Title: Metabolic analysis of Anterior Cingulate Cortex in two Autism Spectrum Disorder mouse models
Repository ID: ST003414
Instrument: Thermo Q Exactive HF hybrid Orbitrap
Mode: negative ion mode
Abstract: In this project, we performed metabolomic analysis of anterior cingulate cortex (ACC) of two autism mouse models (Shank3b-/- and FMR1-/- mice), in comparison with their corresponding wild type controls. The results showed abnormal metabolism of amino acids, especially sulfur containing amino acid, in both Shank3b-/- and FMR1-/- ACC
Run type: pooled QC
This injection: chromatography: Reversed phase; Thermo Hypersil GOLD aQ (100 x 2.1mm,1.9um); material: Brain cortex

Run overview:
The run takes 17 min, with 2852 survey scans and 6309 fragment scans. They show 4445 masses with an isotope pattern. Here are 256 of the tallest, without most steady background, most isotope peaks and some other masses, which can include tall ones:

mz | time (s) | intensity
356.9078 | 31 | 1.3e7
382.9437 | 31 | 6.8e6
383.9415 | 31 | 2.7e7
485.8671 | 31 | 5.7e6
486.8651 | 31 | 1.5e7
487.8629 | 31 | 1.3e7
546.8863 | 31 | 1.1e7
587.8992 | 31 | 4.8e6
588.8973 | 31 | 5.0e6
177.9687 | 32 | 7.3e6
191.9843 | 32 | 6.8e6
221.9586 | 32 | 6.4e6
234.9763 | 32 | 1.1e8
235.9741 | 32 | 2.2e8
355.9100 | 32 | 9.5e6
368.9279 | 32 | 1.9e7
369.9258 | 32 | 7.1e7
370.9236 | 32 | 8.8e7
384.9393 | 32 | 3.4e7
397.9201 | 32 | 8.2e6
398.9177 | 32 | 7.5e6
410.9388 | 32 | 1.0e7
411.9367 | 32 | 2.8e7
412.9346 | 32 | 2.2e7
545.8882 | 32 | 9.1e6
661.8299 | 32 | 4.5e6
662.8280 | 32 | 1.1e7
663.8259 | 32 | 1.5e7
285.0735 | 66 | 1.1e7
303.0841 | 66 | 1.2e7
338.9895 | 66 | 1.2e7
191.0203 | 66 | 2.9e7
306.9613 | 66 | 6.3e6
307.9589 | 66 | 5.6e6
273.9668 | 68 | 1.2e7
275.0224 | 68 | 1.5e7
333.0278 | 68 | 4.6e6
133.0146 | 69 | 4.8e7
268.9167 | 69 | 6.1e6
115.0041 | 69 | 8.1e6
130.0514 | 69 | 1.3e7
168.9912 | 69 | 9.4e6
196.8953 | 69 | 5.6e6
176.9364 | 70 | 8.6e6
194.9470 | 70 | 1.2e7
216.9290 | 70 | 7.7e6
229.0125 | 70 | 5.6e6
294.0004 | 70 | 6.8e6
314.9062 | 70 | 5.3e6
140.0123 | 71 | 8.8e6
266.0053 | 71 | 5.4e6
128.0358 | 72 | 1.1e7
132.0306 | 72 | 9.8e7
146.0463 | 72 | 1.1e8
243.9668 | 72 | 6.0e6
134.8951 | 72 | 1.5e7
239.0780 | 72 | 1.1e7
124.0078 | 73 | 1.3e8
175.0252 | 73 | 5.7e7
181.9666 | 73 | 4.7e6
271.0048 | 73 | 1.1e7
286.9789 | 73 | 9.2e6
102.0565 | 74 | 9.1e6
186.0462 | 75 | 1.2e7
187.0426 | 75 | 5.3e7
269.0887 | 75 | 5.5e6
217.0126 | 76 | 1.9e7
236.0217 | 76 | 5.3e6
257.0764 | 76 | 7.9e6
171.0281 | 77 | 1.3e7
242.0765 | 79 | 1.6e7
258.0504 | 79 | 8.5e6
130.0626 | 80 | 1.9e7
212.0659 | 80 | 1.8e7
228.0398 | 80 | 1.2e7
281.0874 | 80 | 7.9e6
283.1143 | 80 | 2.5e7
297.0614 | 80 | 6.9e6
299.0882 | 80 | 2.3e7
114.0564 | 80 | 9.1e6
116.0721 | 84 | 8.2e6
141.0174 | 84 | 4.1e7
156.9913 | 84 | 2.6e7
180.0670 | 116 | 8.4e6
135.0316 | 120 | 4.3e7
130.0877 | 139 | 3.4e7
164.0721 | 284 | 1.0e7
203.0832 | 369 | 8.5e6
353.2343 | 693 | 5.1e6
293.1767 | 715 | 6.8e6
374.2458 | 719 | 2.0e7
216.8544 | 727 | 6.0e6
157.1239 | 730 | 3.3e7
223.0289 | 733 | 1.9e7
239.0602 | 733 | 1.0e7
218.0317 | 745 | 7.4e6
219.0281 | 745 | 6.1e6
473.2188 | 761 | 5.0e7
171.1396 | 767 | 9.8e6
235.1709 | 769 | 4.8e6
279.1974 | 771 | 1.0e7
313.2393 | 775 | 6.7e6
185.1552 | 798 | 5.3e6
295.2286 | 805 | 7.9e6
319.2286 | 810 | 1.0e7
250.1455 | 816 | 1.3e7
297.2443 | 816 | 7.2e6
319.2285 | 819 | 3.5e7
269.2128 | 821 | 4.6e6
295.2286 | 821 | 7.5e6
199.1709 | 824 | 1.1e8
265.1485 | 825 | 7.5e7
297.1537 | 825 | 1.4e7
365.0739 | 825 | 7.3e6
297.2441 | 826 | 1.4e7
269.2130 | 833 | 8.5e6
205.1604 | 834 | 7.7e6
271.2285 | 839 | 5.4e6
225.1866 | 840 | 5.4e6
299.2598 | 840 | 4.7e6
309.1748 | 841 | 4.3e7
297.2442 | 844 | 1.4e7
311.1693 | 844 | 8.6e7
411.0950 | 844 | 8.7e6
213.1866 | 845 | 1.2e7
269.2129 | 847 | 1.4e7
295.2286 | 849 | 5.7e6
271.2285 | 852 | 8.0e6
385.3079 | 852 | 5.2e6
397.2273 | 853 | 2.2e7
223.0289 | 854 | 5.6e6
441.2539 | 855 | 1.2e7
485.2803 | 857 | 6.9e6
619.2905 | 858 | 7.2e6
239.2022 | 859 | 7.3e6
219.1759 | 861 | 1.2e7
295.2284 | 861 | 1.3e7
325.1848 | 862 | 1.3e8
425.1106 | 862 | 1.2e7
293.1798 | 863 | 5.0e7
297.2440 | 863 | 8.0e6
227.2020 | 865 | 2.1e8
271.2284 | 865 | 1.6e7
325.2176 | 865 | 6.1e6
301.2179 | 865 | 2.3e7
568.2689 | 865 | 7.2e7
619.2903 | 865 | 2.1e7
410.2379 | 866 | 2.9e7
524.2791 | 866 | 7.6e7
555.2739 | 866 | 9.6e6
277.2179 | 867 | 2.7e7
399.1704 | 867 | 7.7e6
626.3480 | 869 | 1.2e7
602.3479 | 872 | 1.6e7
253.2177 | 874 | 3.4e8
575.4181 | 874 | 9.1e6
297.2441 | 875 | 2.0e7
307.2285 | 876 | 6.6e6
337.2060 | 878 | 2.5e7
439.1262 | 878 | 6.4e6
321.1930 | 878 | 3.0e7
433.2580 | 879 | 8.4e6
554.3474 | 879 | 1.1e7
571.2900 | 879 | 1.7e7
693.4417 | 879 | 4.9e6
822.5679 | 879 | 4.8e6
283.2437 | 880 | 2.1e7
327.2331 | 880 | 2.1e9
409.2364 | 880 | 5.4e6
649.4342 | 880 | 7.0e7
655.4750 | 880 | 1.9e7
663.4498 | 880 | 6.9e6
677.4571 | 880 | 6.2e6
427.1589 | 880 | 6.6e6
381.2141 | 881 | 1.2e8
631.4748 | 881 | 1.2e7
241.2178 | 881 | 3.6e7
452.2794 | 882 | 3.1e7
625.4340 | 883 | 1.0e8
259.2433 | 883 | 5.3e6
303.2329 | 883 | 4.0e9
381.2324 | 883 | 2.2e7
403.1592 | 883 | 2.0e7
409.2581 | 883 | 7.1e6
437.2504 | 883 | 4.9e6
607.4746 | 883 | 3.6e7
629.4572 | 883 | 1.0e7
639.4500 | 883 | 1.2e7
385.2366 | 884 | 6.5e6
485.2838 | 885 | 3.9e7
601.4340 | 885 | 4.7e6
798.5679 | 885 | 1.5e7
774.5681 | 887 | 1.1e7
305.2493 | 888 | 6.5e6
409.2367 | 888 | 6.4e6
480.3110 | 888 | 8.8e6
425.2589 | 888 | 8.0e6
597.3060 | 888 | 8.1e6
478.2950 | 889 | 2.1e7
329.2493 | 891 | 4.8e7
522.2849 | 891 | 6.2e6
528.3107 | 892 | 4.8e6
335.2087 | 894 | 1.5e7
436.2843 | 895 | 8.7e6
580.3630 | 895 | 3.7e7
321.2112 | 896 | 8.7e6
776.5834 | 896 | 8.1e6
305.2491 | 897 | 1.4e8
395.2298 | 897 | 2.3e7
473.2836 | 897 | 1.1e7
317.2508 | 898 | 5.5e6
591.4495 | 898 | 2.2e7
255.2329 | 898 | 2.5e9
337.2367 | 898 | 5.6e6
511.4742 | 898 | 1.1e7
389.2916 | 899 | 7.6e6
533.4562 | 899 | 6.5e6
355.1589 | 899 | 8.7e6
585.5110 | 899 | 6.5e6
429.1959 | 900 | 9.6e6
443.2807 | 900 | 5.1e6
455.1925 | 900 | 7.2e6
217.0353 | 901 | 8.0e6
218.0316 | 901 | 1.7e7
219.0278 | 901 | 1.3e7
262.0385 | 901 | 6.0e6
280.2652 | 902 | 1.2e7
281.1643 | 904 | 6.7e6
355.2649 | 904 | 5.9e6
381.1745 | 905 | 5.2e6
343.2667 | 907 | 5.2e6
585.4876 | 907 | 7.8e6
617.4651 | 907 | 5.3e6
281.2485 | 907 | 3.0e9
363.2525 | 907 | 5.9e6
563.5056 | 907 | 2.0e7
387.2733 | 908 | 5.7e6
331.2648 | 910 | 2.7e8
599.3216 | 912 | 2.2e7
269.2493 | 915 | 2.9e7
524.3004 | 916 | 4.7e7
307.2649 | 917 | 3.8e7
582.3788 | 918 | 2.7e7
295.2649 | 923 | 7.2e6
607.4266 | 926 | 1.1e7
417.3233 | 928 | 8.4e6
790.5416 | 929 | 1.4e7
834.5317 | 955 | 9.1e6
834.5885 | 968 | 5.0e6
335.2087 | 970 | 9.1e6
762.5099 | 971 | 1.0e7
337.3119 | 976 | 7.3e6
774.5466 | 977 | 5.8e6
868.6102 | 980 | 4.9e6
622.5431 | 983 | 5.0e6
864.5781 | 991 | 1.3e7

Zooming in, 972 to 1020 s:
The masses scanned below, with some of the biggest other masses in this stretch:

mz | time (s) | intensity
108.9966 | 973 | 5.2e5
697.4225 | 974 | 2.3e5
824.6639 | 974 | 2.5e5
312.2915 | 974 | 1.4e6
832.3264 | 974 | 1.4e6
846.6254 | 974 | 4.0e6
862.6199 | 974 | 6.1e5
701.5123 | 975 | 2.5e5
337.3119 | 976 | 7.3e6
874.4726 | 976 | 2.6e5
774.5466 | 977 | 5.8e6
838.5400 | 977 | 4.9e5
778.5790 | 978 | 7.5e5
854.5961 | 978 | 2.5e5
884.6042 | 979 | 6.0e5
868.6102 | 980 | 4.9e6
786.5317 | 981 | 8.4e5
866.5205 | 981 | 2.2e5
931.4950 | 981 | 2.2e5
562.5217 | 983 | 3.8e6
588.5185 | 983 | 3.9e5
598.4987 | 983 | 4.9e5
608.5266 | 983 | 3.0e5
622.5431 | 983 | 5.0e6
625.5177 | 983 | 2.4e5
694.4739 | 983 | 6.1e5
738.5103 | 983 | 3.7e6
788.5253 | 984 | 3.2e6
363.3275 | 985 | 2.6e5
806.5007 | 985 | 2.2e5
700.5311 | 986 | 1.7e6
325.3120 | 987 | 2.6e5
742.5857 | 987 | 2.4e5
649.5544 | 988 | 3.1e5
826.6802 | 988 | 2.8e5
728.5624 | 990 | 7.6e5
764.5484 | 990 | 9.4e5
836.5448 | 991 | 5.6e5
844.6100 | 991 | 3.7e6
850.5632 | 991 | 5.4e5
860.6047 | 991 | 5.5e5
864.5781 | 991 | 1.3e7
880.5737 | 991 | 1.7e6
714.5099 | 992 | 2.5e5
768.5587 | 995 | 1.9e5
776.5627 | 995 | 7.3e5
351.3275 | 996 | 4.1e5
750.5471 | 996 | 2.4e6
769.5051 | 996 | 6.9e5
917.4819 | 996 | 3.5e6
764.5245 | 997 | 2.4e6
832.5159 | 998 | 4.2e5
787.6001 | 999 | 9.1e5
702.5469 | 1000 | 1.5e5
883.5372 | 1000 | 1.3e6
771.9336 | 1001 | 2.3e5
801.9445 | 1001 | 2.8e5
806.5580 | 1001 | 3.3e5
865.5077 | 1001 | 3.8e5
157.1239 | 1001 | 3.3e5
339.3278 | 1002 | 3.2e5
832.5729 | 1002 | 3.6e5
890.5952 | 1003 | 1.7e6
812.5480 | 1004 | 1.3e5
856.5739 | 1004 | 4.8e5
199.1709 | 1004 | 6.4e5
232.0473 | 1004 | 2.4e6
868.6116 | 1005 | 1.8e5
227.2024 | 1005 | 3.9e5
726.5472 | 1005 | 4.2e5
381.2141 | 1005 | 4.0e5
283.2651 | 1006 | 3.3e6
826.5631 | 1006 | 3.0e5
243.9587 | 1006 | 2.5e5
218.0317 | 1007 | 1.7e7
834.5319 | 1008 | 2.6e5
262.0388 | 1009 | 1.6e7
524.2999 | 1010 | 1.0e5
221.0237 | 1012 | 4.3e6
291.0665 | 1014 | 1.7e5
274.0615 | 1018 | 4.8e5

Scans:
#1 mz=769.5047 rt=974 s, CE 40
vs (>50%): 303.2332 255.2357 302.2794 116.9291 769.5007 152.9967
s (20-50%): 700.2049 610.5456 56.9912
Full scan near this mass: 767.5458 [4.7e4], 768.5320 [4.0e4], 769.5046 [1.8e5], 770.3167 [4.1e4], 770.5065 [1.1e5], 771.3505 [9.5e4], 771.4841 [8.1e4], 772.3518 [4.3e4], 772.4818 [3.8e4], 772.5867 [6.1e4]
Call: Ion formula probably C42H74O10P-.

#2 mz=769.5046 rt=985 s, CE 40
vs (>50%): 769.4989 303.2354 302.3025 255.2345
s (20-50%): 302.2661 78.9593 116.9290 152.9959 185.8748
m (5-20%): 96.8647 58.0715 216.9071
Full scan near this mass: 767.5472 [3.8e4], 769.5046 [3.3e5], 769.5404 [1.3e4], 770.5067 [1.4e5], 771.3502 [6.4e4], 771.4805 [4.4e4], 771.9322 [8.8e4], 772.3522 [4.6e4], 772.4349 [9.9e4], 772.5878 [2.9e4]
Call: phosphatidylglycerol (or its isomer BMP); PG 16:0_20:4; C42H75O10P; [M-H]-.
Peak assignments: 78.9593: O3P-; 152.9959: C3H6O5P-; 255.2345: C16H31O2-; 769.4989: C42H74O10P- (precursor)

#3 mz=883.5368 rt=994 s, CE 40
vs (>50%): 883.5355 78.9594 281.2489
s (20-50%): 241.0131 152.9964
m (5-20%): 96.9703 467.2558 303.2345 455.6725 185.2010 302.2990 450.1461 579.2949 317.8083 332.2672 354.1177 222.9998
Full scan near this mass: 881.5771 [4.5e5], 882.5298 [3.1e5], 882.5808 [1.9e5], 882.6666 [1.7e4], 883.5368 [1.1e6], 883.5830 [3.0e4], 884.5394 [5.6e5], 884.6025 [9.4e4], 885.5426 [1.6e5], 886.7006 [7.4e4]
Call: Lipid: PI 18:1_20:4 (C47H81O13P, [M-H]-). Chain lengths come from the fragments; sn-positions and double-bond positions are open.
Peak assignments: 78.9594: O3P-; 96.9703: H2O4P-; 152.9964: C3H6O5P-; 241.0131: C6H10O8P-; 281.2489: C18H33O2-; 303.2345: C20H31O2-; 579.2949: C27H48O11P-; 883.5355: C47H80O13P- (precursor)

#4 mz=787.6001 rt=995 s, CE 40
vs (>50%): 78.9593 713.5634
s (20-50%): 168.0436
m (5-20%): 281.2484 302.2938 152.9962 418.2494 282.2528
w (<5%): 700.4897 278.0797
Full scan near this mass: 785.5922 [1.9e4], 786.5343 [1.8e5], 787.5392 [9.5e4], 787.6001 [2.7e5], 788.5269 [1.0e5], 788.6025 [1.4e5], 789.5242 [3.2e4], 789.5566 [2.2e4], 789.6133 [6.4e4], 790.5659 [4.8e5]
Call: Lipid SM 36:2;O2 (C41H81N2O6P, [M+CH3COO]-); chains and positions are not fixed.
Peak assignments: 78.9593: O3P-; 152.9962: C3H6O5P-; 168.0436: C4H11NO4P-; 278.0797: C10H17NO6P-; 713.5634: C40H78N2O6P- (loss of C3H6O2)

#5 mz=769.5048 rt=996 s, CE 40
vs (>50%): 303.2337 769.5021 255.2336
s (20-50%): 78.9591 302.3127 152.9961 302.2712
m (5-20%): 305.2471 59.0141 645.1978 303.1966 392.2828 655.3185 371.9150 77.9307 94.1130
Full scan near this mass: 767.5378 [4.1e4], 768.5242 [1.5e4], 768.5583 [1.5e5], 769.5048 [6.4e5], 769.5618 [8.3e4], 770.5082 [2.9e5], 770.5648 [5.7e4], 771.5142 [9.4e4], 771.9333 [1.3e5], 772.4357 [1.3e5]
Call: phosphatidylglycerol (or its isomer BMP); PG 16:0_20:4; C42H75O10P; [M-H]-.
Peak assignments: 59.0141: C2H3O2-; 78.9591: O3P-; 152.9961: C3H6O5P-; 255.2336: C16H31O2-; 303.1966: C19H27O3-; 303.2337: C20H31O2-; 769.5021: C42H74O10P- (precursor)

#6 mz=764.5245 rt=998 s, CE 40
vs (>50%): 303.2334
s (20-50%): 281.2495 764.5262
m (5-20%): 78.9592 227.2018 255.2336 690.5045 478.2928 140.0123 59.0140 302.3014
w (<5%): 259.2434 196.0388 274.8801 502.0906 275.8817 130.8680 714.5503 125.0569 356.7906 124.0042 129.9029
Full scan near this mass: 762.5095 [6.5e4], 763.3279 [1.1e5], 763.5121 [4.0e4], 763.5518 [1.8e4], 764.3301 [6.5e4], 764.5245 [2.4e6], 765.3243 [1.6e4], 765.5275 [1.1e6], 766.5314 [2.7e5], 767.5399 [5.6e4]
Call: Lipid: PE 18:1_20:4 (C43H76NO8P, [M-H]-). Chain lengths come from the fragments; sn-positions and double-bond positions are open.
Peak assignments: 59.0140: C2H3O2-; 78.9592: O3P-; 140.0123: C2H7NO4P-; 227.2018: C14H27O2-; 255.2336: C16H31O2-; 259.2434: C19H31-; 281.2495: C18H33O2-; 303.2334: C20H31O2-; 764.5262: C43H75NO8P- (precursor)

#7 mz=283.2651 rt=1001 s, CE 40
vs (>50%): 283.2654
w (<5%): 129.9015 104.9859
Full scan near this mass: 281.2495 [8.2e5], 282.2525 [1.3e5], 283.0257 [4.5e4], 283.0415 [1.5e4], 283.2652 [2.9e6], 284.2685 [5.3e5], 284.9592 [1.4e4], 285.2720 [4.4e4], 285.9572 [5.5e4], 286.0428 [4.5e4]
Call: Ion formula C18H35O2-; adduct and structure open. A better scan would help confirm this.

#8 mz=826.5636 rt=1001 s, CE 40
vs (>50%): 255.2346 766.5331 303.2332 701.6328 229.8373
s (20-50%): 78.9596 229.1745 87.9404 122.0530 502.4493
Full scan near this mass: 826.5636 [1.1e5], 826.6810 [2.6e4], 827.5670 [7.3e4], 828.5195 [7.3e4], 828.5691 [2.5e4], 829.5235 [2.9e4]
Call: Tentatively the lipid PC 36:4 (C44H80NO8P, [M+HCOO]-).

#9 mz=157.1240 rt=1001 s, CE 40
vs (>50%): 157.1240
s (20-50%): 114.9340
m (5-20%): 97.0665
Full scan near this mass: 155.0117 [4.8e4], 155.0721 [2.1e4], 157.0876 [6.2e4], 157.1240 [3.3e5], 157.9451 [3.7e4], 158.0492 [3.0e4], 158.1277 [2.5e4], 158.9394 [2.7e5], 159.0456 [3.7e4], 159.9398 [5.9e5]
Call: Likely formula C9H18O2 ([M-H]-, ion C9H17O2-).

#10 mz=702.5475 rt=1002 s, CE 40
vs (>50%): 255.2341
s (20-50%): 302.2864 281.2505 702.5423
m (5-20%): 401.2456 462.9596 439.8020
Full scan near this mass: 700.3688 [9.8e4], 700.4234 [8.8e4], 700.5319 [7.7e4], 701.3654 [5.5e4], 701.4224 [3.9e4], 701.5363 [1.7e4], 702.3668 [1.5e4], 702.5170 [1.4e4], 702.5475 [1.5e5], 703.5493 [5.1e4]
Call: Likely formula C39H78NO7P ([M-H]-, ion C39H77NO7P-). Class: Glycerophospholipids. A better scan would help confirm this.
Peak assignments: 255.2341: C16H31O2-; 302.2864: C21H36N-; 702.5423: C39H77NO7P- (precursor)

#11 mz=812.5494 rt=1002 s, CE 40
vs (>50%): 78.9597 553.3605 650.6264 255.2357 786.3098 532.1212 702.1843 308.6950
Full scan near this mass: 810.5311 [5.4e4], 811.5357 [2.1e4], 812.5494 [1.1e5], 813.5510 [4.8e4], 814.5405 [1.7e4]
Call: Ion formula probably C44H79NO10P-. A better scan would help confirm this. Some main peaks are unassigned, so the spectrum may be mixed.

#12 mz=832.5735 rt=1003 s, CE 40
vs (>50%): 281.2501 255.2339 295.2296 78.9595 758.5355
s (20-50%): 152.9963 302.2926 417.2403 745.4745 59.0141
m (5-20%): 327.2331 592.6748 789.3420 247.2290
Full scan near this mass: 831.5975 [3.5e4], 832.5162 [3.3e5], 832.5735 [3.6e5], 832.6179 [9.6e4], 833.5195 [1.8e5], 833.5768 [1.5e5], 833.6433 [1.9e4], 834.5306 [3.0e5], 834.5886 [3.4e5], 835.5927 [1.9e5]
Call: Likely formula C42H80NO9P ([M+CH3COO]-, ion C44H83NO11P-). The spectrum may be mixed.
Peak assignments: 59.0141: C2H3O2-; 78.9595: O3P-; 152.9963: C3H6O5P-; 247.2290: C14H31O3-; 255.2339: C16H31O2-; 281.2501: C18H33O2-; 295.2296: C18H31O3-; 327.2331: C22H31O2-; 758.5355: C41H77NO9P- (loss of C3H6O2)

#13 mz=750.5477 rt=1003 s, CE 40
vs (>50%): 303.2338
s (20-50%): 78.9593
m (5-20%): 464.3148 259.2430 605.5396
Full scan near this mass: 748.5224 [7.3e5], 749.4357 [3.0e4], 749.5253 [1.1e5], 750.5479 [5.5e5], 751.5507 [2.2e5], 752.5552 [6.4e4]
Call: Likely formula C43H78NO7P ([M-H]-, ion C43H77NO7P-).
Peak assignments: 78.9593: O3P-; 259.2430: C19H31-; 303.2338: C20H31O2-; 464.3148: C23H47NO6P-

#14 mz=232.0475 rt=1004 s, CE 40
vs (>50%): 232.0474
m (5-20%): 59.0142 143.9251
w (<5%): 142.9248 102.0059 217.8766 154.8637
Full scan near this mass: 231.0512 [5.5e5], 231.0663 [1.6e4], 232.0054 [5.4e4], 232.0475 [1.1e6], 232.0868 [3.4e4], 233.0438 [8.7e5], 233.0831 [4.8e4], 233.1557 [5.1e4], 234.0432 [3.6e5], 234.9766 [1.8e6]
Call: Ion formula probably C8H10NO7-. A better scan would help confirm this.

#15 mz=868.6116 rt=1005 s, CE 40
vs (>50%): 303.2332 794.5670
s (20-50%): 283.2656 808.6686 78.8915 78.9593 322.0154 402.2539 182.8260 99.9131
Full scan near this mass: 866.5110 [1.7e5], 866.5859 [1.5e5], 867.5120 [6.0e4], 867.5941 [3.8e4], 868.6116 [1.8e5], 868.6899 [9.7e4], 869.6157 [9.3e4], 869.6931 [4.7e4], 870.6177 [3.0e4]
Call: Likely formula C46H84NO8P ([M+CH3COO]-, ion C48H87NO10P-).

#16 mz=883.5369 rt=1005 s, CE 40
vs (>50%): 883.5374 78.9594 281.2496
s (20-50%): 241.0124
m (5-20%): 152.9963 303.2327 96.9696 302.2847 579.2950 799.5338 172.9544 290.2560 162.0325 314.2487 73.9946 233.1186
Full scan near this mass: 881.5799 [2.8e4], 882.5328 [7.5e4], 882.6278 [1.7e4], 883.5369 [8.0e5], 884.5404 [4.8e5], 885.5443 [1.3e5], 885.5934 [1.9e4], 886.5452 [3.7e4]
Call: Fragments are those of a phosphatidylinositol. Mass fits PI 18:1_20:4, C47H81O13P, as [M-H]-.
Peak assignments: 78.9594: O3P-; 96.9696: H2O4P-; 152.9963: C3H6O5P-; 233.1186: C14H17O3-; 241.0124: C6H10O8P-; 281.2496: C18H33O2-; 579.2950: C27H48O11P-; 883.5374: C47H80O13P- (precursor)

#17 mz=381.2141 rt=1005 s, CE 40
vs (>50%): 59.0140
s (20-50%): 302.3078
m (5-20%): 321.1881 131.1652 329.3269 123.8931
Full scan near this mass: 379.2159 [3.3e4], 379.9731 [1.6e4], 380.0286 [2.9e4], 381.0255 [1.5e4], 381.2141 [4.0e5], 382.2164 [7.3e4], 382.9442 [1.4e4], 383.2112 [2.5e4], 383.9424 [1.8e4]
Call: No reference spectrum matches. Tentative formulas, best first: C17H33O9-, score 0.25.

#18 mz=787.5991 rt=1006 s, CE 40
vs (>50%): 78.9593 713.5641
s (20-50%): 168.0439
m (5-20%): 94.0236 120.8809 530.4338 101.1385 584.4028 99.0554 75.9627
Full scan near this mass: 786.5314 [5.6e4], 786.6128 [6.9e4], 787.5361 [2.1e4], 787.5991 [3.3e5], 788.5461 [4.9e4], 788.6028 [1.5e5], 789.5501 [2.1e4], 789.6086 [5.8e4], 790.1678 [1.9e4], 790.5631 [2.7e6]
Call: Lipid SM 36:2;O2 (C41H81N2O6P, [M+CH3COO]-); chains and positions are not fixed.
Peak assignments: 78.9593: O3P-; 168.0439: C4H11NO4P-; 713.5641: C40H78N2O6P- (loss of C3H6O2)

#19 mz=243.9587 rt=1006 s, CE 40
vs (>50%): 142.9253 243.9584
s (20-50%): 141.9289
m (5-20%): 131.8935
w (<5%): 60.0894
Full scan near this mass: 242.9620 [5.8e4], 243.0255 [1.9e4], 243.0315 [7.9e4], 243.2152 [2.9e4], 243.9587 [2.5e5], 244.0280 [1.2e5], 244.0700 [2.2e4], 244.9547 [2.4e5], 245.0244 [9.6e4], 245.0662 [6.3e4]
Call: Reads as inorganic or metal-containing ion.

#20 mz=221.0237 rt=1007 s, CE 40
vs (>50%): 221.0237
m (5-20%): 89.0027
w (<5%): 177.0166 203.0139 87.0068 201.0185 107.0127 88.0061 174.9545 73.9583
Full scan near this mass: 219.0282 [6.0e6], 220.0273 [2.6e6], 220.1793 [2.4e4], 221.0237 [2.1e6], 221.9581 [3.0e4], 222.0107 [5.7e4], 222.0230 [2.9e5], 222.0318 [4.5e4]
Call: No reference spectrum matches. Formula: undetermined. Precursor loses H2O to 203.0139, HF to 201.0185.

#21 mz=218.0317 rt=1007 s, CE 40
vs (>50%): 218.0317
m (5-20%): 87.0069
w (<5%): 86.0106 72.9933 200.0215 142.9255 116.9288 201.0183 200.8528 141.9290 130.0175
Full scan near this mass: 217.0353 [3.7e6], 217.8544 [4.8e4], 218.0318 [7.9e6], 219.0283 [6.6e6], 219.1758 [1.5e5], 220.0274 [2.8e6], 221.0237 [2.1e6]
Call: Reads as inorganic or metal-containing ion. A better scan would help confirm this.

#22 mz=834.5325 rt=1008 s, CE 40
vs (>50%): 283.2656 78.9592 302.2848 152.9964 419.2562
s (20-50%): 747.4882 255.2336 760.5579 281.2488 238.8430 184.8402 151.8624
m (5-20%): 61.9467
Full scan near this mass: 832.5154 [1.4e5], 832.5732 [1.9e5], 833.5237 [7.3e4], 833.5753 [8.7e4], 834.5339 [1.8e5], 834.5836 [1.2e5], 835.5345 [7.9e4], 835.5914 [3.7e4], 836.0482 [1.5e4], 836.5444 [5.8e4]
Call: Tentatively the lipid PS 40:6 (C46H78NO10P, [M-H]-). A better scan would help confirm this.
Peak assignments: 78.9592: O3P-; 152.9964: C3H6O5P-; 255.2336: C16H31O2-; 281.2488: C18H33O2-; 283.2656: C18H35O2-

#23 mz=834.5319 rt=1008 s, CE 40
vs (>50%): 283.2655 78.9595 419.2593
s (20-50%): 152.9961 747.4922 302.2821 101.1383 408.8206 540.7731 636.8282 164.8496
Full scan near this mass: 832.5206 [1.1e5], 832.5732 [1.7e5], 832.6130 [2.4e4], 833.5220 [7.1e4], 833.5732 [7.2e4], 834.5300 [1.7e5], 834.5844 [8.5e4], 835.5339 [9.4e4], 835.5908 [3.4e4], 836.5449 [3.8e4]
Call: Likely formula C46H78NO10P ([M-H]-, ion C46H77NO10P-). Class: Glycerophospholipids.
Peak assignments: 78.9595: O3P-; 152.9961: C3H6O5P-; 283.2655: C18H35O2-

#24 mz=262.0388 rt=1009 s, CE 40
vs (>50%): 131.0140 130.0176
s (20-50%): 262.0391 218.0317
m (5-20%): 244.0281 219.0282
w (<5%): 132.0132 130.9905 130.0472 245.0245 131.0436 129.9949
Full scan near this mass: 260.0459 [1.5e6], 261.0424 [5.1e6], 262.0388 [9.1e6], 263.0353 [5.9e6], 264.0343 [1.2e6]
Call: Reads as metal adduct ion.

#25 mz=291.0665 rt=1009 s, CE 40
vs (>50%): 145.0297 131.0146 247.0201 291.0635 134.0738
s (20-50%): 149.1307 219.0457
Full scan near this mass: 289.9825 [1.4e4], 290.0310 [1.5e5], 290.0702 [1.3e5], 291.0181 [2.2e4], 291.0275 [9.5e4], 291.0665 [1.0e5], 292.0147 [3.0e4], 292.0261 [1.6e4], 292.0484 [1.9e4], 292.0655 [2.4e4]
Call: Ion formula probably C18H11O4-. A better scan would help confirm this. The spectrum may be mixed.
Peak assignments: 145.0297: C9H5O2-

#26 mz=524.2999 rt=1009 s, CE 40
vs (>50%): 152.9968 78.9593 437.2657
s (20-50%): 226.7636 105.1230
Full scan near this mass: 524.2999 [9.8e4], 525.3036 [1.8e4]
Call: Tentatively the lipid LPS 18:0 (C24H48NO9P, [M-H]-).
Peak assignments: 78.9593: O3P-; 152.9968: C3H6O5P-

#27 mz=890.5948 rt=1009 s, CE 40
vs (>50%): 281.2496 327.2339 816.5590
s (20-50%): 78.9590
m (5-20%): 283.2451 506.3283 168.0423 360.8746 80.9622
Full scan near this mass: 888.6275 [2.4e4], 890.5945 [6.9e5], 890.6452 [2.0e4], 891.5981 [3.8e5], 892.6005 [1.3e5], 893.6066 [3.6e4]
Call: Level 3: PC 18:1_22:6 | C48H82NO8P | [M+CH3COO]-.
Peak assignments: 78.9590: O3P-; 168.0423: C8H8O4-•; 281.2496: C18H33O2-; 327.2339: C22H31O2-; 816.5590: C47H79NO8P- (loss of C3H6O2)

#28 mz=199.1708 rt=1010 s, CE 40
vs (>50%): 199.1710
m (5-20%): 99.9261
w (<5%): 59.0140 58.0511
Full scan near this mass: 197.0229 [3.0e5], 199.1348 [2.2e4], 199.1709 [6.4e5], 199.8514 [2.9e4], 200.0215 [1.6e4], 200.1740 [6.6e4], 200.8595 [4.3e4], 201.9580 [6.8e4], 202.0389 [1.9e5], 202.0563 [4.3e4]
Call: Likely formula C12H24O2 ([M-H]-, ion C12H23O2-).

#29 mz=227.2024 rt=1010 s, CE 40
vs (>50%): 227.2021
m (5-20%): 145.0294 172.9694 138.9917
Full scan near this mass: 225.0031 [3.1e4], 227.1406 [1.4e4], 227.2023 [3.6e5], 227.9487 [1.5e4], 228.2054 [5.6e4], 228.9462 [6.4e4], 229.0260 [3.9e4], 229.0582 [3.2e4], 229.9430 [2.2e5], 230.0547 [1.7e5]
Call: Ion formula C14H27O2-; adduct and structure open.

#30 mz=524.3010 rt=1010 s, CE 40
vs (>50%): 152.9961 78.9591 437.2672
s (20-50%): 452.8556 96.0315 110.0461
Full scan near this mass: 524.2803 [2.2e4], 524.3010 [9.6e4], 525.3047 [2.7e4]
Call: Likely the lipid LPS 18:0 (C24H48NO9P, [M-H]-).
Peak assignments: 78.9591: O3P-; 110.0461: C2H8NO4-; 152.9961: C3H6O5P-

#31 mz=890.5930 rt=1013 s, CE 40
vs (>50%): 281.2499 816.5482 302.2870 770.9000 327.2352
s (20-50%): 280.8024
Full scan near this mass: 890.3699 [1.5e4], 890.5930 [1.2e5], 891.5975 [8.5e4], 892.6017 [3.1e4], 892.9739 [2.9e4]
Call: Likely formula C48H82NO8P ([M+CH3COO]-, ion C50H85NO10P-). Class: Glycerophospholipids.
Peak assignments: 281.2499: C18H33O2-; 302.2870: C21H36N-

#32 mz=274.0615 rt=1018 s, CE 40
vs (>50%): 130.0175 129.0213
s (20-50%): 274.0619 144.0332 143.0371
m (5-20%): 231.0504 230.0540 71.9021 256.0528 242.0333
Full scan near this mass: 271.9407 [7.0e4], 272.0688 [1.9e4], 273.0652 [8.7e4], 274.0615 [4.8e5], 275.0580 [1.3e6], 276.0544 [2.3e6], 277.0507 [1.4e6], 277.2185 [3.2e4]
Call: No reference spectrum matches. Formula: undetermined.

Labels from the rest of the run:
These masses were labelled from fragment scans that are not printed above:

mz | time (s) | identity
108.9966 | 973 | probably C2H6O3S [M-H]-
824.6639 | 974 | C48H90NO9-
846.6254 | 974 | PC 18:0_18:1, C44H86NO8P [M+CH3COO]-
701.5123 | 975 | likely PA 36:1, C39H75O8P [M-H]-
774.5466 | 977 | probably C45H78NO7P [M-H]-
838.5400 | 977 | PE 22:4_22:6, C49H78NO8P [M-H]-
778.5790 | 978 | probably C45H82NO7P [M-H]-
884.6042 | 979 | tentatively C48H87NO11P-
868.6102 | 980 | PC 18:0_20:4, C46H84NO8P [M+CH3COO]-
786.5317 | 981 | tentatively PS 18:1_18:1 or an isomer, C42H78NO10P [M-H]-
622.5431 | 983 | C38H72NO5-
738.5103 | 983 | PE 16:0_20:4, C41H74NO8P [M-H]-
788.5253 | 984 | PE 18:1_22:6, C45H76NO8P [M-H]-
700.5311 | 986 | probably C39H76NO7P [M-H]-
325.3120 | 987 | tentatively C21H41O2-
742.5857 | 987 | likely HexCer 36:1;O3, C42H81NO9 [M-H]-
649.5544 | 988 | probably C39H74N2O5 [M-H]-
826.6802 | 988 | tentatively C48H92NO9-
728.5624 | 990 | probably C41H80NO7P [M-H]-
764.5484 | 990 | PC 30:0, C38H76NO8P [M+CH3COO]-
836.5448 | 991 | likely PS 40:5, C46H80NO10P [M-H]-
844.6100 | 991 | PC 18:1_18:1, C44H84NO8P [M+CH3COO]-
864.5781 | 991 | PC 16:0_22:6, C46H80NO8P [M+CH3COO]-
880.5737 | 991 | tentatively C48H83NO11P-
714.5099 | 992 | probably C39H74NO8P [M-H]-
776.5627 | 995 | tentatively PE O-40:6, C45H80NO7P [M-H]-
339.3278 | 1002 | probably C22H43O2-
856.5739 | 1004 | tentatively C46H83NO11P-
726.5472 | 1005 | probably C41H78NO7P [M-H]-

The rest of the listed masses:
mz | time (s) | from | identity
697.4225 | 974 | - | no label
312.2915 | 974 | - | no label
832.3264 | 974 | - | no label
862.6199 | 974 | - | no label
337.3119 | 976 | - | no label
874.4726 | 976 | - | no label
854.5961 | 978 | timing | probably [M+HCOO]- of the molecule that gives 868.6102 (PC 18:0_20:4)
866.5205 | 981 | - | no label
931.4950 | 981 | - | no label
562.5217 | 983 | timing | probably [M-H]- of the molecule that gives 622.5431 (C36H69NO3)
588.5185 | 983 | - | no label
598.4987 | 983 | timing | probably [M+Cl]- of the molecule that gives 622.5431 (C36H69NO3)
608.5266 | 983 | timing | probably [M+HCOO]- of the molecule that gives 622.5431 (C36H69NO3)
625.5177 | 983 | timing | probably [M+NO3]- of the molecule that gives 622.5431 (C36H69NO3)
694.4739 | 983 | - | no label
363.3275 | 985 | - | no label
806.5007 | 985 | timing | probably [M-H+HCOONa]- of the molecule that gives 738.5103 (PE 16:0_20:4)
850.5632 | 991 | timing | probably [M+HCOO]- of the molecule that gives 864.5781 (PC 16:0_22:6)
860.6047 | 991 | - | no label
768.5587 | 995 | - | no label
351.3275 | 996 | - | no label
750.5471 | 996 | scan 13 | probably C43H78NO7P [M-H]-
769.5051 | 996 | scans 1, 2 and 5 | PG 16:0_20:4 or its isomer BMP, C42H75O10P [M-H]-
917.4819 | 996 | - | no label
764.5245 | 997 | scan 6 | PE 18:1_20:4, C43H76NO8P [M-H]-
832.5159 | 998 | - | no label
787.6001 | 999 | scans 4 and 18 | SM 36:2;O2, C41H81N2O6P [M+CH3COO]-
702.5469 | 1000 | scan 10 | probably C39H78NO7P [M-H]-
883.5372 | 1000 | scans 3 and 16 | PI 18:1_20:4, C47H81O13P [M-H]-
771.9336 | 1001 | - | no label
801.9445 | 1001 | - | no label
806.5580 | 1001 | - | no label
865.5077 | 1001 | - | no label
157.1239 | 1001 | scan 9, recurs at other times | probably C9H18O2 [M-H]- (perhaps background, or a peak's tail)
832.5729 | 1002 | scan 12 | probably C42H80NO9P [M+CH3COO]- (the spectrum may be mixed)
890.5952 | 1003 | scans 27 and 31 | PC 18:1_22:6, C48H82NO8P [M+CH3COO]-
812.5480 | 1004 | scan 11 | tentatively C44H79NO10P- (the spectrum may be mixed)
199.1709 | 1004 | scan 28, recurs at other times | probably C12H24O2 [M-H]- (perhaps background, or a peak's tail)
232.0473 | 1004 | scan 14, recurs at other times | tentatively C8H10NO7- (perhaps background, or a peak's tail)
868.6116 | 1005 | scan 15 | probably C46H84NO8P [M+CH3COO]-
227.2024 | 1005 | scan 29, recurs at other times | probably C14H27O2- (perhaps background, or a peak's tail)
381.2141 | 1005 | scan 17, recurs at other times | no label (perhaps background, or a peak's tail)
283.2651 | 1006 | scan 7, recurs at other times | probably C18H35O2- (perhaps background, or a peak's tail)
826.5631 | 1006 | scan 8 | tentatively PC 36:4, C44H80NO8P [M+HCOO]-
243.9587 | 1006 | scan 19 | probably an inorganic or metal-containing ion
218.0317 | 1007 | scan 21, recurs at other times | probably an inorganic or metal-containing ion (perhaps background, or a peak's tail)
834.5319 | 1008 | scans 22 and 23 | tentatively PS 40:6, C46H78NO10P [M-H]-
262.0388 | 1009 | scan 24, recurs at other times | probably a metal adduct ion (perhaps background, or a peak's tail)
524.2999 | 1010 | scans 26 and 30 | likely LPS 18:0, C24H48NO9P [M-H]-
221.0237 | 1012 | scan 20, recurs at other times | no label (perhaps background, or a peak's tail)
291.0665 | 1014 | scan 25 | tentatively C18H11O4- (the spectrum may be mixed)
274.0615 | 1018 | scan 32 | no label

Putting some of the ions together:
- At 980 s, 2 masses probably come from one molecule, PC 18:0_20:4 (C46H84NO8P): 868.6102 [M+CH3COO]- and 854.5961 [M+HCOO]-.
- At 983 s, 2 masses probably come from one molecule, PE 16:0_20:4 (C41H74NO8P): 738.5103 [M-H]- and 806.5007 [M-H+HCOONa]-.
- At 983 s, 5 masses probably come from one molecule, C36H69NO3: 622.5431 [M+CH3COO]-, 562.5217 [M-H]-, 608.5266 [M+HCOO]-, 598.4987 [M+Cl]- and 625.5177 [M+NO3]-.
- At 991 s, 2 masses probably come from one molecule, PC 16:0_22:6 (C46H80NO8P): 864.5781 [M+CH3COO]- and 850.5632 [M+HCOO]-.